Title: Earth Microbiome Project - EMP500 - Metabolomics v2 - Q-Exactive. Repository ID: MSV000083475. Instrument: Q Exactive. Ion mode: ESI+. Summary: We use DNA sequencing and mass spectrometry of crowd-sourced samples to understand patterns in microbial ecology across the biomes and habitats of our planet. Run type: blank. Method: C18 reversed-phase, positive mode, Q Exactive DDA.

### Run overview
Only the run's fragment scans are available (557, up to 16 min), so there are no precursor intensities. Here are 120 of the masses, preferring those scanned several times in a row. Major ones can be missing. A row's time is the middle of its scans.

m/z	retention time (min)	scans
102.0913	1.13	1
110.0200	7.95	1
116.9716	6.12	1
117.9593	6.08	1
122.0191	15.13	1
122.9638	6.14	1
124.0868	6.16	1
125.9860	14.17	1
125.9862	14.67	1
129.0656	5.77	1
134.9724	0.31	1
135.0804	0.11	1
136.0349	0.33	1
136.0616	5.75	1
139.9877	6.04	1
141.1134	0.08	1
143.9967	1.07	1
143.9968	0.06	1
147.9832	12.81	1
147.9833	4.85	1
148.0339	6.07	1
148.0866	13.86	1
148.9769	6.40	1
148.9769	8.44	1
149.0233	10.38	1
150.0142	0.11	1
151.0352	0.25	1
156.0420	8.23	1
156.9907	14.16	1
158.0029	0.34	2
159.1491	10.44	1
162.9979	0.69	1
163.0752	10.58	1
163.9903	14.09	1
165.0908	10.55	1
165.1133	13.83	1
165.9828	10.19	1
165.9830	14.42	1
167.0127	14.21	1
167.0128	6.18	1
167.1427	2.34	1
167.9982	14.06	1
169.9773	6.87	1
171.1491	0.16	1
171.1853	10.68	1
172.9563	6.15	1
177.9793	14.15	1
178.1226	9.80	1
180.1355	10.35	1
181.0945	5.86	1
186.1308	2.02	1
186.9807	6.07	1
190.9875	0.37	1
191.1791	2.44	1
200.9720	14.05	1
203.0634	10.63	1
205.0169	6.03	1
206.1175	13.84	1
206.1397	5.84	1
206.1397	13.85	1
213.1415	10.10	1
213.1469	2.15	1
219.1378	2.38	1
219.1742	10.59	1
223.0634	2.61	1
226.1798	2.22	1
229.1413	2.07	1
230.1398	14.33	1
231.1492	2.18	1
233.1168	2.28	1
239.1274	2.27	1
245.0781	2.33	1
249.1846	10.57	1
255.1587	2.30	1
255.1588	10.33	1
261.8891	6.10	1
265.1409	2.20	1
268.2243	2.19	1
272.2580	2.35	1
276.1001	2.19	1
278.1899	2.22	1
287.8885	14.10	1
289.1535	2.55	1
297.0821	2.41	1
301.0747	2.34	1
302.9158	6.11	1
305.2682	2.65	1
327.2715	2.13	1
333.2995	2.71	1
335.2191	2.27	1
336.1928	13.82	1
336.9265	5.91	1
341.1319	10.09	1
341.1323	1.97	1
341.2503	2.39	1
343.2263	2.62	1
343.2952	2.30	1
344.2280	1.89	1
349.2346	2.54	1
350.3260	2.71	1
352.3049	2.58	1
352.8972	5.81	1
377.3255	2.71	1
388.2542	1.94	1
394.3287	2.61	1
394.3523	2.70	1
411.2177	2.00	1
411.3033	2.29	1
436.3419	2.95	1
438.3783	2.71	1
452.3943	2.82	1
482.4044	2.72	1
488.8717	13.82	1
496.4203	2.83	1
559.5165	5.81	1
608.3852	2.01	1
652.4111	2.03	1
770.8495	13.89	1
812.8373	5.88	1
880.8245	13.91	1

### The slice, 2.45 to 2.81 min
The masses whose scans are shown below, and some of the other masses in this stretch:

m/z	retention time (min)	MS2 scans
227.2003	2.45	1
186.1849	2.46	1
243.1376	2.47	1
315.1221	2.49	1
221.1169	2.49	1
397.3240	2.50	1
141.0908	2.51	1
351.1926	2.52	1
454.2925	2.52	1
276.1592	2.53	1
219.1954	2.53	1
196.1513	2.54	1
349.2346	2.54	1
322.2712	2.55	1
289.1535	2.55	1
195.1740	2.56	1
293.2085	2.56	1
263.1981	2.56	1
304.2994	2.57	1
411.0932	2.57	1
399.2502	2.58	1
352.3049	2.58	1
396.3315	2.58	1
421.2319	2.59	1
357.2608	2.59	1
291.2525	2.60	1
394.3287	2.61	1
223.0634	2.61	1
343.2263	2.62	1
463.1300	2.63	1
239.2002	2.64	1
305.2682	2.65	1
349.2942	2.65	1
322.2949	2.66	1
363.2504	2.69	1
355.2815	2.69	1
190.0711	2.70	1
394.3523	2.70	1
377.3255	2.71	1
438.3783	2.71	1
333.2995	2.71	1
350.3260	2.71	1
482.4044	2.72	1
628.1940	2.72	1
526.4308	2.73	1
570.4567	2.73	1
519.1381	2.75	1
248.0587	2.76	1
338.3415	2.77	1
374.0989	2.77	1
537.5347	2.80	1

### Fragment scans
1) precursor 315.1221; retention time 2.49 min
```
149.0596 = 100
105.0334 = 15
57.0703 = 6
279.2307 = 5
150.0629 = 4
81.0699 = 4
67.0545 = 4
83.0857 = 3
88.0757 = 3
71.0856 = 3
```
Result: Likely Diethylene glycol dibenzoate, O=C(OCCOCCOC(=O)c1ccccc1)c1ccccc1 (C18H18O5, [M+H]+). (p = 0.82).
Ranked candidates for C18H18O5 [M+H]+:
  Diethylene glycol dibenzoate, O=C(OCCOCCOC(=O)c1ccccc1)c1ccccc1: 0.82
  other: 0.18

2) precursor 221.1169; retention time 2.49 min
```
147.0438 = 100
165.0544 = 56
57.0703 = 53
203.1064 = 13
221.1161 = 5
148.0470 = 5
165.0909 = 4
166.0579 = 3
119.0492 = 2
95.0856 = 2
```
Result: Composition C13H17O3+; not identified further. (p = 1.00)

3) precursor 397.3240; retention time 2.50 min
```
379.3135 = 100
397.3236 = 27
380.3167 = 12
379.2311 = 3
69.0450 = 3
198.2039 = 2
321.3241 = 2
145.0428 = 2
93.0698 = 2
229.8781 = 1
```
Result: Losses from the precursor: H2O to 379.3135. Candidate ion formulas, none certain: C23H45N2OS+ 0.34.

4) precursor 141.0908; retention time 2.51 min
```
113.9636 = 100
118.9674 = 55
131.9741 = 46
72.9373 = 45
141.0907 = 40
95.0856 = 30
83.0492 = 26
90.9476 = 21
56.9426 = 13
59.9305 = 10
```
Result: Losses from the precursor: CH2O2 to 95.0856. Ion C8H13O2+, likely [M+H]+ of C8H12O2; structure open. Some main peaks are unassigned, so the spectrum may be mixed.

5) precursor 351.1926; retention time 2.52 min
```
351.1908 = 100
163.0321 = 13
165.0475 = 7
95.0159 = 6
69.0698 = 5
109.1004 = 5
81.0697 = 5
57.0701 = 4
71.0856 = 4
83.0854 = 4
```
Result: Best ion formula, uncertain: C19H23N6O+. The call may need more than this one scan. (p = 0.55)

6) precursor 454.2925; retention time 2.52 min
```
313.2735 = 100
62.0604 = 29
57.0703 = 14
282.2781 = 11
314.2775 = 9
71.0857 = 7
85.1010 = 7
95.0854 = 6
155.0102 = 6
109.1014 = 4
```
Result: Level 3: LPE 16:0 | C21H44NO7P | [M+H]+.

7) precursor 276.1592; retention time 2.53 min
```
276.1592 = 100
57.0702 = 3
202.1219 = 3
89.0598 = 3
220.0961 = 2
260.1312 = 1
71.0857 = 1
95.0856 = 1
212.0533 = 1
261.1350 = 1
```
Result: Ion C16H22NO3+, likely [M+H]+ of C16H21NO3; structure open. (p = 0.79)

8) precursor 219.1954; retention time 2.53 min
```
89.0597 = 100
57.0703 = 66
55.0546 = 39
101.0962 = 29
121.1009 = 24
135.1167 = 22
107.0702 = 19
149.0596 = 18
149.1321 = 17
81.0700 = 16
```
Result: Ion C12H27O3+, likely [M+H]+ of C12H26O3; structure open. (p = 0.95). Likely class: Organooxygen compounds.
Ranked candidates for C12H26O3 [M+H]+:
  1-[2-(2-butoxyethoxy)ethoxy]butane, CCCCOCCOCCOCCCC: 0.48
  other: 0.52

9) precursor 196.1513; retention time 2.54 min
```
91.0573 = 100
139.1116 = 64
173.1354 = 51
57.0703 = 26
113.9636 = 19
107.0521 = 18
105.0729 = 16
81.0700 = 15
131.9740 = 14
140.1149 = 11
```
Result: No confident match or formula.

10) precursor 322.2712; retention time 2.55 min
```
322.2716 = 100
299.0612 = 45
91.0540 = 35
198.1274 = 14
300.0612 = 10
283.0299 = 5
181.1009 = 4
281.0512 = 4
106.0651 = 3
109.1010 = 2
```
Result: Small ions: 109.1010 C8H13+, 106.0651 C7H8N+, 91.0540 C7H7+. Often a marker: 91.0540 (benzyl or tropylium); isomers are possible.

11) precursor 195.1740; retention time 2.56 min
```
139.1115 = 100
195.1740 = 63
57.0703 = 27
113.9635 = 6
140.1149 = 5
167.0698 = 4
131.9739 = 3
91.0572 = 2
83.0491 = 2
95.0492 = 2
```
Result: Ion C13H23O+, likely [M+H]+ of C13H22O; structure open. (p = 0.96)

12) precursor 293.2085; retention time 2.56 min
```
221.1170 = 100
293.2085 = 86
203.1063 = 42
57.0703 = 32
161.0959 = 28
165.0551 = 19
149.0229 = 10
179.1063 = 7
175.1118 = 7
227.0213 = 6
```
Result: Best ion formula, uncertain: C16H30NaO3+. This ion alone may not settle the call.

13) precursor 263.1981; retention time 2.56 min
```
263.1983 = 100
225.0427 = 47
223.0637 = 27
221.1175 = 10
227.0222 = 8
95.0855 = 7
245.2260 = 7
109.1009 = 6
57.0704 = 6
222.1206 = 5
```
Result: Small ions: 109.1009 C8H13+, 95.0855 C7H11+, 57.0704 C4H9+.

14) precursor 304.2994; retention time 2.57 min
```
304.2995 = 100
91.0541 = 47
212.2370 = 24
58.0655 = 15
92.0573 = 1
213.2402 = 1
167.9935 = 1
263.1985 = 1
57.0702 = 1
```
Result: [M]+ of C21H38N: Benzododecinium, CCCCCCCCCCCC[N+](C)(C)Cc1ccccc1, or an isomer much like it. (p = 0.97)

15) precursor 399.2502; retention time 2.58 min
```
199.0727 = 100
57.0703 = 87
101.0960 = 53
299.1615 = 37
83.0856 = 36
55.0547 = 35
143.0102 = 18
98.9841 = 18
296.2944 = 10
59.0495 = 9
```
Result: Tri(butoxyethyl)phosphate, CCCCOCCOP(=O)(OCCOCCCC)OCCOCCCC; C18H39O7P, [M+H]+. No standard was run. (p = 0.97).
Ranked candidates for C18H39O7P [M+H]+:
  Tri(butoxyethyl)phosphate, CCCCOCCOP(=O)(OCCOCCCC)OCCOCCCC: 0.97
  other: 0.03

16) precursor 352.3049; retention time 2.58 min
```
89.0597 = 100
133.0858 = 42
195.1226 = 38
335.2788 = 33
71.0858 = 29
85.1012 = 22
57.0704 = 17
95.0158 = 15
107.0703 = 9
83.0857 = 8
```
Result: Ion C18H42NO5+, likely [M+NH4]+ of C18H38O5; structure open. (p = 0.95).
Ranked candidates for C18H38O5 [M+NH4]+:
  2-[2-[2-(2-decoxyethoxy)ethoxy]ethoxy]ethanol, CCCCCCCCCCOCCOCCOCCOCCO: 0.37
  2-[2-[2-[2-(8-methylnonoxy)ethoxy]ethoxy]ethoxy]ethanol, CC(C)CCCCCCCOCCOCCOCCOCCO: 0.05
  other: 0.58

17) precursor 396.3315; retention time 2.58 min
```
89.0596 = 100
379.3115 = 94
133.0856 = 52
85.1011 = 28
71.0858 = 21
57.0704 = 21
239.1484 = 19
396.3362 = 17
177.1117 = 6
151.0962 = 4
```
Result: [M+NH4]+ of C20H42O6; a weak lead is 2-[2-[2-[2-(2-decoxyethoxy)ethoxy]ethoxy]ethoxy]ethanol, CCCCCCCCCCOCCOCCOCCOCCOCCO or something close to it. (p = 0.52)

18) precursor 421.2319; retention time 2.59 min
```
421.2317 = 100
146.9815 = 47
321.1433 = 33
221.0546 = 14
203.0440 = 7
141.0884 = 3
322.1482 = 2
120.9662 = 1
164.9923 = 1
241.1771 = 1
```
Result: Appears at about the same time as scan 15, and the two masses fit one molecule, C18H39O7P, as [M+H]+ there and [M+Na]+ here. The ion is then C18H39NaO7P+.
Ranked candidates for C18H39O7P [M+Na]+:
  Tri(butoxyethyl)phosphate, CCCCOCCOP(=O)(OCCOCCCC)OCCOCCCC: 0.17
  other: 0.83

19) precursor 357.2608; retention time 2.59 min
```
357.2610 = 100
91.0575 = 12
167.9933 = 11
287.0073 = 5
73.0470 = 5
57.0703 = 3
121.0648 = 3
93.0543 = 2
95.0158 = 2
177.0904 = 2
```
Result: Elutes with scan 16, and the two masses fit one molecule, C18H38O5, as [M+NH4]+ there and [M+Na]+ here. So this ion is probably C18H38NaO5+.

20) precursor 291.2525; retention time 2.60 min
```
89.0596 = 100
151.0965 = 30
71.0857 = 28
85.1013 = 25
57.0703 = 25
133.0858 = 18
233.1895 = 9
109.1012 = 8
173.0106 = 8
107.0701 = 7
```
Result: [M+H]+ of C16H34O4; a weak lead is 2-[2-(2-decoxyethoxy)ethoxy]ethanol, CCCCCCCCCCOCCOCCOCCO or something close to it. (p = 0.52)

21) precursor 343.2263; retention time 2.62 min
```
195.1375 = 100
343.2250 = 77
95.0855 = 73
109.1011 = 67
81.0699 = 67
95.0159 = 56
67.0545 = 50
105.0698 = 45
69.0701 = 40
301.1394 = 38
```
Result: Composition C22H31O3+; not identified further. (p = 0.98)

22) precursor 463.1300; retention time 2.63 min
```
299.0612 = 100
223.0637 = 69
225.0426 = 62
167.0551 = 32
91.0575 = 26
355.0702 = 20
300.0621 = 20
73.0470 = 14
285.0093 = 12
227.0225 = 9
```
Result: Reads as siloxane background ion. (p = 0.92)

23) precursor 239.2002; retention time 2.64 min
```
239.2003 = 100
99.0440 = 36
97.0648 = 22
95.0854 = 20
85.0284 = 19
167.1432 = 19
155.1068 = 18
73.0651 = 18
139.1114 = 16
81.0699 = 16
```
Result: Composition C15H27O2+; not identified further. (p = 1.00)

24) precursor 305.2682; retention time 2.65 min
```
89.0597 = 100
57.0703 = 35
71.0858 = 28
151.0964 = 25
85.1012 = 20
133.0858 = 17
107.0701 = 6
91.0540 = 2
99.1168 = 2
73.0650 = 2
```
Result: Likely 2-[2-(2-undecoxyethoxy)ethoxy]ethanol, CCCCCCCCCCCOCCOCCOCCO or a close isomer (C17H36O4, [M+H]+). (p = 0.71)

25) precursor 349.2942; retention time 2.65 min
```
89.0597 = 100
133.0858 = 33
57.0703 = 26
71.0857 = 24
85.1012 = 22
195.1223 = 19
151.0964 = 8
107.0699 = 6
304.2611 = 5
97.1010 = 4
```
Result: Ion C19H41O5+, likely [M+H]+ of C19H40O5; structure open. (p = 0.96)

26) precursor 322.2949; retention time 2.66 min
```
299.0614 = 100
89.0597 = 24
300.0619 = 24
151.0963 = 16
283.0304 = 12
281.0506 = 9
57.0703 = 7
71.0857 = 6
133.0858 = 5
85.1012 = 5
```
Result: Elutes with scan 24, and the two masses fit one molecule, C17H36O4, as [M+H]+ there and [M+NH4]+ here. From this scan alone: Reads as siloxane background ion. (p = 0.95)

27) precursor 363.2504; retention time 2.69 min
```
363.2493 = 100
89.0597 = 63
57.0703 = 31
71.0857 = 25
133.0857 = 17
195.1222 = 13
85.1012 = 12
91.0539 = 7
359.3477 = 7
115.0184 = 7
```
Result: Small ions: 133.0857 C6H13O3+, 89.0597 C4H9O2+, 85.1012 C6H13+, 71.0857 C5H11+, 57.0703 C4H9+. Often a marker: 133.0857 (polyethylene glycol unit), 89.0597 (polyethylene glycol unit); isomers are possible. Candidate ion formulas, none certain: C20H36NaO4+ 0.19.

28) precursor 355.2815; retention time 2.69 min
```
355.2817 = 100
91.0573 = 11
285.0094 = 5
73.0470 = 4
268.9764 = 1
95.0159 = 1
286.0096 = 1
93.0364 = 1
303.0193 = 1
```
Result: Composition C19H40NaO4+; not identified further. This ion alone may not settle the call.

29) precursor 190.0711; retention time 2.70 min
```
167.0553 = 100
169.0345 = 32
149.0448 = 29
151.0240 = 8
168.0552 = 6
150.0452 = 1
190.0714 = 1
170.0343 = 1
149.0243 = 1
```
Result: Reads as siloxane background ion. (p = 0.95)

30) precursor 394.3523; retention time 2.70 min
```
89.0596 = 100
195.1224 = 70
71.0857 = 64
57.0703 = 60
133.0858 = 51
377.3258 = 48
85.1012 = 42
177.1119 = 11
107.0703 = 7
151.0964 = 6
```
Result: Ion C21H48NO5+, likely [M+NH4]+ of C21H44O5; structure open. (p = 0.99)

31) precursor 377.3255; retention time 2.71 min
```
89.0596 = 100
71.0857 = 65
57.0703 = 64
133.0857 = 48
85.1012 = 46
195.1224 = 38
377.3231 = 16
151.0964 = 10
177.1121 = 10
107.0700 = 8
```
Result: Appears at about the same time as scan 30, and the two masses fit one molecule, C21H44O5, as [M+NH4]+ there and [M+H]+ here. [M+H]+ of C21H44O5; a weak lead is 2-[2-[2-(2-tridecoxyethoxy)ethoxy]ethoxy]ethanol, CCCCCCCCCCCCCOCCOCCOCCOCCO or something close to it. (p = 0.58)

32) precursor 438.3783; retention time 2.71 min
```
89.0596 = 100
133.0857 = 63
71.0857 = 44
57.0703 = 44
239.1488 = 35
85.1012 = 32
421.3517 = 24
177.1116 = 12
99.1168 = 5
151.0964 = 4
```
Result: Ion C23H52NO6+, likely [M+NH4]+ of C23H48O6; structure open. (p = 0.99) Likely class: Organooxygen compounds.

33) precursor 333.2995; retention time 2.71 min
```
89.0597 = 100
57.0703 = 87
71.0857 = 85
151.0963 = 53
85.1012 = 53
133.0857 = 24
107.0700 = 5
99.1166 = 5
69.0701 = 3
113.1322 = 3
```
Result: [M+H]+ of C19H40O4; a weak lead is 2-[2-(2-tridecoxyethoxy)ethoxy]ethanol, CCCCCCCCCCCCCOCCOCCOCCO or something close to it. (p = 0.65)

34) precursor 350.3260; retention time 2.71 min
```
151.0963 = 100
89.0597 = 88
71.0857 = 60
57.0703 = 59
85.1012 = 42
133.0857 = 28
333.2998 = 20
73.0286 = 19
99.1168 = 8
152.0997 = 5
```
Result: Elutes with scan 33, and together they fit one molecule, C19H40O4, as [M+H]+ there and [M+NH4]+ here. Losses from the precursor: NH3 to 333.2998. [M+NH4]+ of C19H40O4; a weak lead is 2-[2-(2-tridecoxyethoxy)ethoxy]ethanol, CCCCCCCCCCCCCOCCOCCOCCO or something close to it. (p = 0.58)

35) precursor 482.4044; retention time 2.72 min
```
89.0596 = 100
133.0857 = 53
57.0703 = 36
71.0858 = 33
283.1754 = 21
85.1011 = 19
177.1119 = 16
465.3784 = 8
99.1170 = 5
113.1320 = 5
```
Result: Ion C25H56NO7+, likely [M+NH4]+ of C25H52O7; structure open. (p = 0.98) Likely class: Organooxygen compounds.

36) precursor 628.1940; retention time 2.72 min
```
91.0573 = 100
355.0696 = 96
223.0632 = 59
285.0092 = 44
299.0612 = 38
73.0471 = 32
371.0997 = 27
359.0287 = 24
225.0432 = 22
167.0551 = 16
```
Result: Reads as siloxane background ion. (p = 0.95)

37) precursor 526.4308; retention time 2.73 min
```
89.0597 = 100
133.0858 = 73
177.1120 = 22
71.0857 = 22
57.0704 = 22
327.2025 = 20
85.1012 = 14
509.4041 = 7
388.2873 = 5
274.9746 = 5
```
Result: [M+NH4]+ of C27H56O8; a weak lead is CCCCCCCCCCCCCOCCOCCOCCOCCOCCOCCOCCO or something close to it. (p = 0.70) Likely class: Organooxygen compounds.

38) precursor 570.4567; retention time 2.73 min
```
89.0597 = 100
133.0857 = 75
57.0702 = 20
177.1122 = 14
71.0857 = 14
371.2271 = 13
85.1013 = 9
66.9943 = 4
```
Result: Ion C29H64NO9+, likely [M+NH4]+ of C29H60O9; structure open. (p = 0.93).
Ranked candidates for C29H60O9 [M+NH4]+:
  CCCCCCCCCCCC(C)OCCOCCOCCOCCOCCOCCOCCOCCO: 0.26
  CCCCCCCCCCCCCOCCOCCOCCOCCOCCOCCOCCOCCO: 0.14
  CCCCCCCCCCC(CC)OCCOCCOCCOCCOCCOCCOCCOCCO (in silico): 0.04
  CCCCCCC(CCCCCC)OCCOCCOCCOCCOCCOCCOCCOCCO (in silico): 0.03
  other: 0.53

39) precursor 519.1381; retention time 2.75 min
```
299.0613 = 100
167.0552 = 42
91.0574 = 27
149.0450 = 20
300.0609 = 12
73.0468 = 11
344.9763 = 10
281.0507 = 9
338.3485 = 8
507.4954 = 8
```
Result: Reads as siloxane background ion. (p = 0.95)

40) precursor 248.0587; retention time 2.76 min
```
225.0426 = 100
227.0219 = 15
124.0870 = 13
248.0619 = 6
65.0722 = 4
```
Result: Reads as siloxane background ion. (p = 0.95)

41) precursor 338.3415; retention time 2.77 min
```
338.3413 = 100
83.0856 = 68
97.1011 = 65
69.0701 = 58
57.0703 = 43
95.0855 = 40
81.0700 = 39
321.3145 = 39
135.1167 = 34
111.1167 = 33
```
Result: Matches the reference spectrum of FA 22:1 amide: C22H43NO, ion [M+H]+.

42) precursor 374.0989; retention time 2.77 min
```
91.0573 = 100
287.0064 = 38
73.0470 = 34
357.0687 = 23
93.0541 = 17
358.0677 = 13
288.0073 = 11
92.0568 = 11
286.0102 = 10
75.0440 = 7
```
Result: Small ions: 93.0541 C3H9O3+, 75.0440 C3H7O2+.

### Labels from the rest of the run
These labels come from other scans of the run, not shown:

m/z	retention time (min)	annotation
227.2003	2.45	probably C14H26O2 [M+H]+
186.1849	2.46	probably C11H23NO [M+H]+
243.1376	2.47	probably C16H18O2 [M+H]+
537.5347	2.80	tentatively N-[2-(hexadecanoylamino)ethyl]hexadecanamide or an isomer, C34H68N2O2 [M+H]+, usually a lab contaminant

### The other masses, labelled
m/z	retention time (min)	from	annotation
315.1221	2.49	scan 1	likely Diethylene glycol dibenzoate, C18H18O5 [M+H]+, usually a lab contaminant
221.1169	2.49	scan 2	C13H17O3+
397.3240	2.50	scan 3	unlabelled
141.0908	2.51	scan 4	probably C8H12O2 [M+H]+ (the spectrum may be mixed)
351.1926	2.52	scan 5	tentatively C19H23N6O+
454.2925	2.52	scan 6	LPE 16:0, C21H44NO7P [M+H]+
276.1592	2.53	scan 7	probably C16H21NO3 [M+H]+
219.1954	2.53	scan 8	probably C12H26O3 [M+H]+
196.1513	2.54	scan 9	unlabelled
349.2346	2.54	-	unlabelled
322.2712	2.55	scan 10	unlabelled
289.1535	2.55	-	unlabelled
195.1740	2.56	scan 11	probably C13H22O [M+H]+
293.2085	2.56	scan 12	tentatively C16H30NaO3+
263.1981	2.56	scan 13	unlabelled
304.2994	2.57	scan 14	Benzododecinium or an isomer, C21H38N [M]+, usually a lab contaminant
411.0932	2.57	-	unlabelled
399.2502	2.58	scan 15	Tri(butoxyethyl)phosphate, C18H39O7P [M+H]+, usually a lab contaminant
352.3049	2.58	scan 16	probably C18H38O5 [M+NH4]+
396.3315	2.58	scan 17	tentatively 2-[2-[2-[2-(2-decoxyethoxy)ethoxy]ethoxy]ethoxy]ethanol or an isomer, C20H42O6 [M+NH4]+, usually a lab contaminant
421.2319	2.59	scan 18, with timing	probably [M+Na]+ of the molecule that gives 399.2502 (Tri(butoxyethyl)phosphate), usually a lab contaminant
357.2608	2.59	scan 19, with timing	probably [M+Na]+ of the molecule that gives 352.3049 (C18H38O5)
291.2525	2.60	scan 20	tentatively 2-[2-(2-decoxyethoxy)ethoxy]ethanol or an isomer, C16H34O4 [M+H]+, usually a lab contaminant
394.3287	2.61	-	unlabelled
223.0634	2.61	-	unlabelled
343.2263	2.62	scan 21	C22H31O3+
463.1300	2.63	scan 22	probably a siloxane background ion
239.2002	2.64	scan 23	C15H27O2+
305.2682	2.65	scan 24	likely 2-[2-(2-undecoxyethoxy)ethoxy]ethanol or an isomer, C17H36O4 [M+H]+, usually a lab contaminant
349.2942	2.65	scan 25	probably C19H40O5 [M+H]+
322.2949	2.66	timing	probably [M+NH4]+ of the molecule that gives 305.2682 (likely 2-[2-(2-undecoxyethoxy)ethoxy]ethanol or an isomer), usually a lab contaminant
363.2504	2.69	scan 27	unlabelled
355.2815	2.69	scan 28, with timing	probably [M+Na]+ of the molecule that gives 333.2995 (tentatively 2-[2-(2-tridecoxyethoxy)ethoxy]ethanol or an isomer), usually a lab contaminant
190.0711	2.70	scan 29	probably a siloxane background ion
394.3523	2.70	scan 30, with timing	probably [M+NH4]+ of the molecule that gives 377.3255 (C21H44O5), usually a lab contaminant
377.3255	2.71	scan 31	tentatively 2-[2-[2-(2-tridecoxyethoxy)ethoxy]ethoxy]ethanol or an isomer, C21H44O5 [M+H]+, usually a lab contaminant
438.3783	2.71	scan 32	probably C23H48O6 [M+NH4]+, in a PEG-type series, so probably a contaminant
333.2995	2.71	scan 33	tentatively 2-[2-(2-tridecoxyethoxy)ethoxy]ethanol or an isomer, C19H40O4 [M+H]+, usually a lab contaminant
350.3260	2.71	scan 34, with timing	probably [M+NH4]+ of the molecule that gives 333.2995 (tentatively 2-[2-(2-tridecoxyethoxy)ethoxy]ethanol or an isomer), usually a lab contaminant
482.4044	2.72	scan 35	probably C25H52O7 [M+NH4]+, in a PEG-type series, so probably a contaminant
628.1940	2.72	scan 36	probably a siloxane background ion
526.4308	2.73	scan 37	tentatively CCCCCCCCCCCCCOCCOCCOCCOCCOCCOCCOCCO or an isomer, C27H56O8 [M+NH4]+, usually a lab contaminant
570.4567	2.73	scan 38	probably C29H60O9 [M+NH4]+, in a PEG-type series, so probably a contaminant
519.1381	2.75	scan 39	probably a siloxane background ion
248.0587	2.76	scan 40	probably a siloxane background ion
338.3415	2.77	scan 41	putatively FA 22:1 amide, C22H43NO [M+H]+, usually a lab contaminant
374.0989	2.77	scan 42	unlabelled

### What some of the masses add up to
- At 2.58 min, 2 masses probably come from one molecule, Tri(butoxyethyl)phosphate (C18H39O7P), usually a lab contaminant: 399.2502 [M+H]+ and 421.2319 [M+Na]+.
- At 2.58 min, 2 masses probably come from one molecule, C18H38O5: 352.3049 [M+NH4]+ and 357.2608 [M+Na]+.
- At 2.65 min, 2 masses probably come from one molecule, likely 2-[2-(2-undecoxyethoxy)ethoxy]ethanol or an isomer (C17H36O4), usually a lab contaminant: 305.2682 [M+H]+ and 322.2949 [M+NH4]+.
- At 2.71 min, 2 masses probably come from one molecule, tentatively 2-[2-[2-(2-tridecoxyethoxy)ethoxy]ethoxy]ethanol or an isomer (C21H44O5), usually a lab contaminant: 377.3255 [M+H]+ and 394.3523 [M+NH4]+.
- At 2.71 min, 3 masses probably come from one molecule, tentatively 2-[2-(2-tridecoxyethoxy)ethoxy]ethanol or an isomer (C19H40O4), usually a lab contaminant: 333.2995 [M+H]+, 355.2815 [M+Na]+ and 350.3260 [M+NH4]+.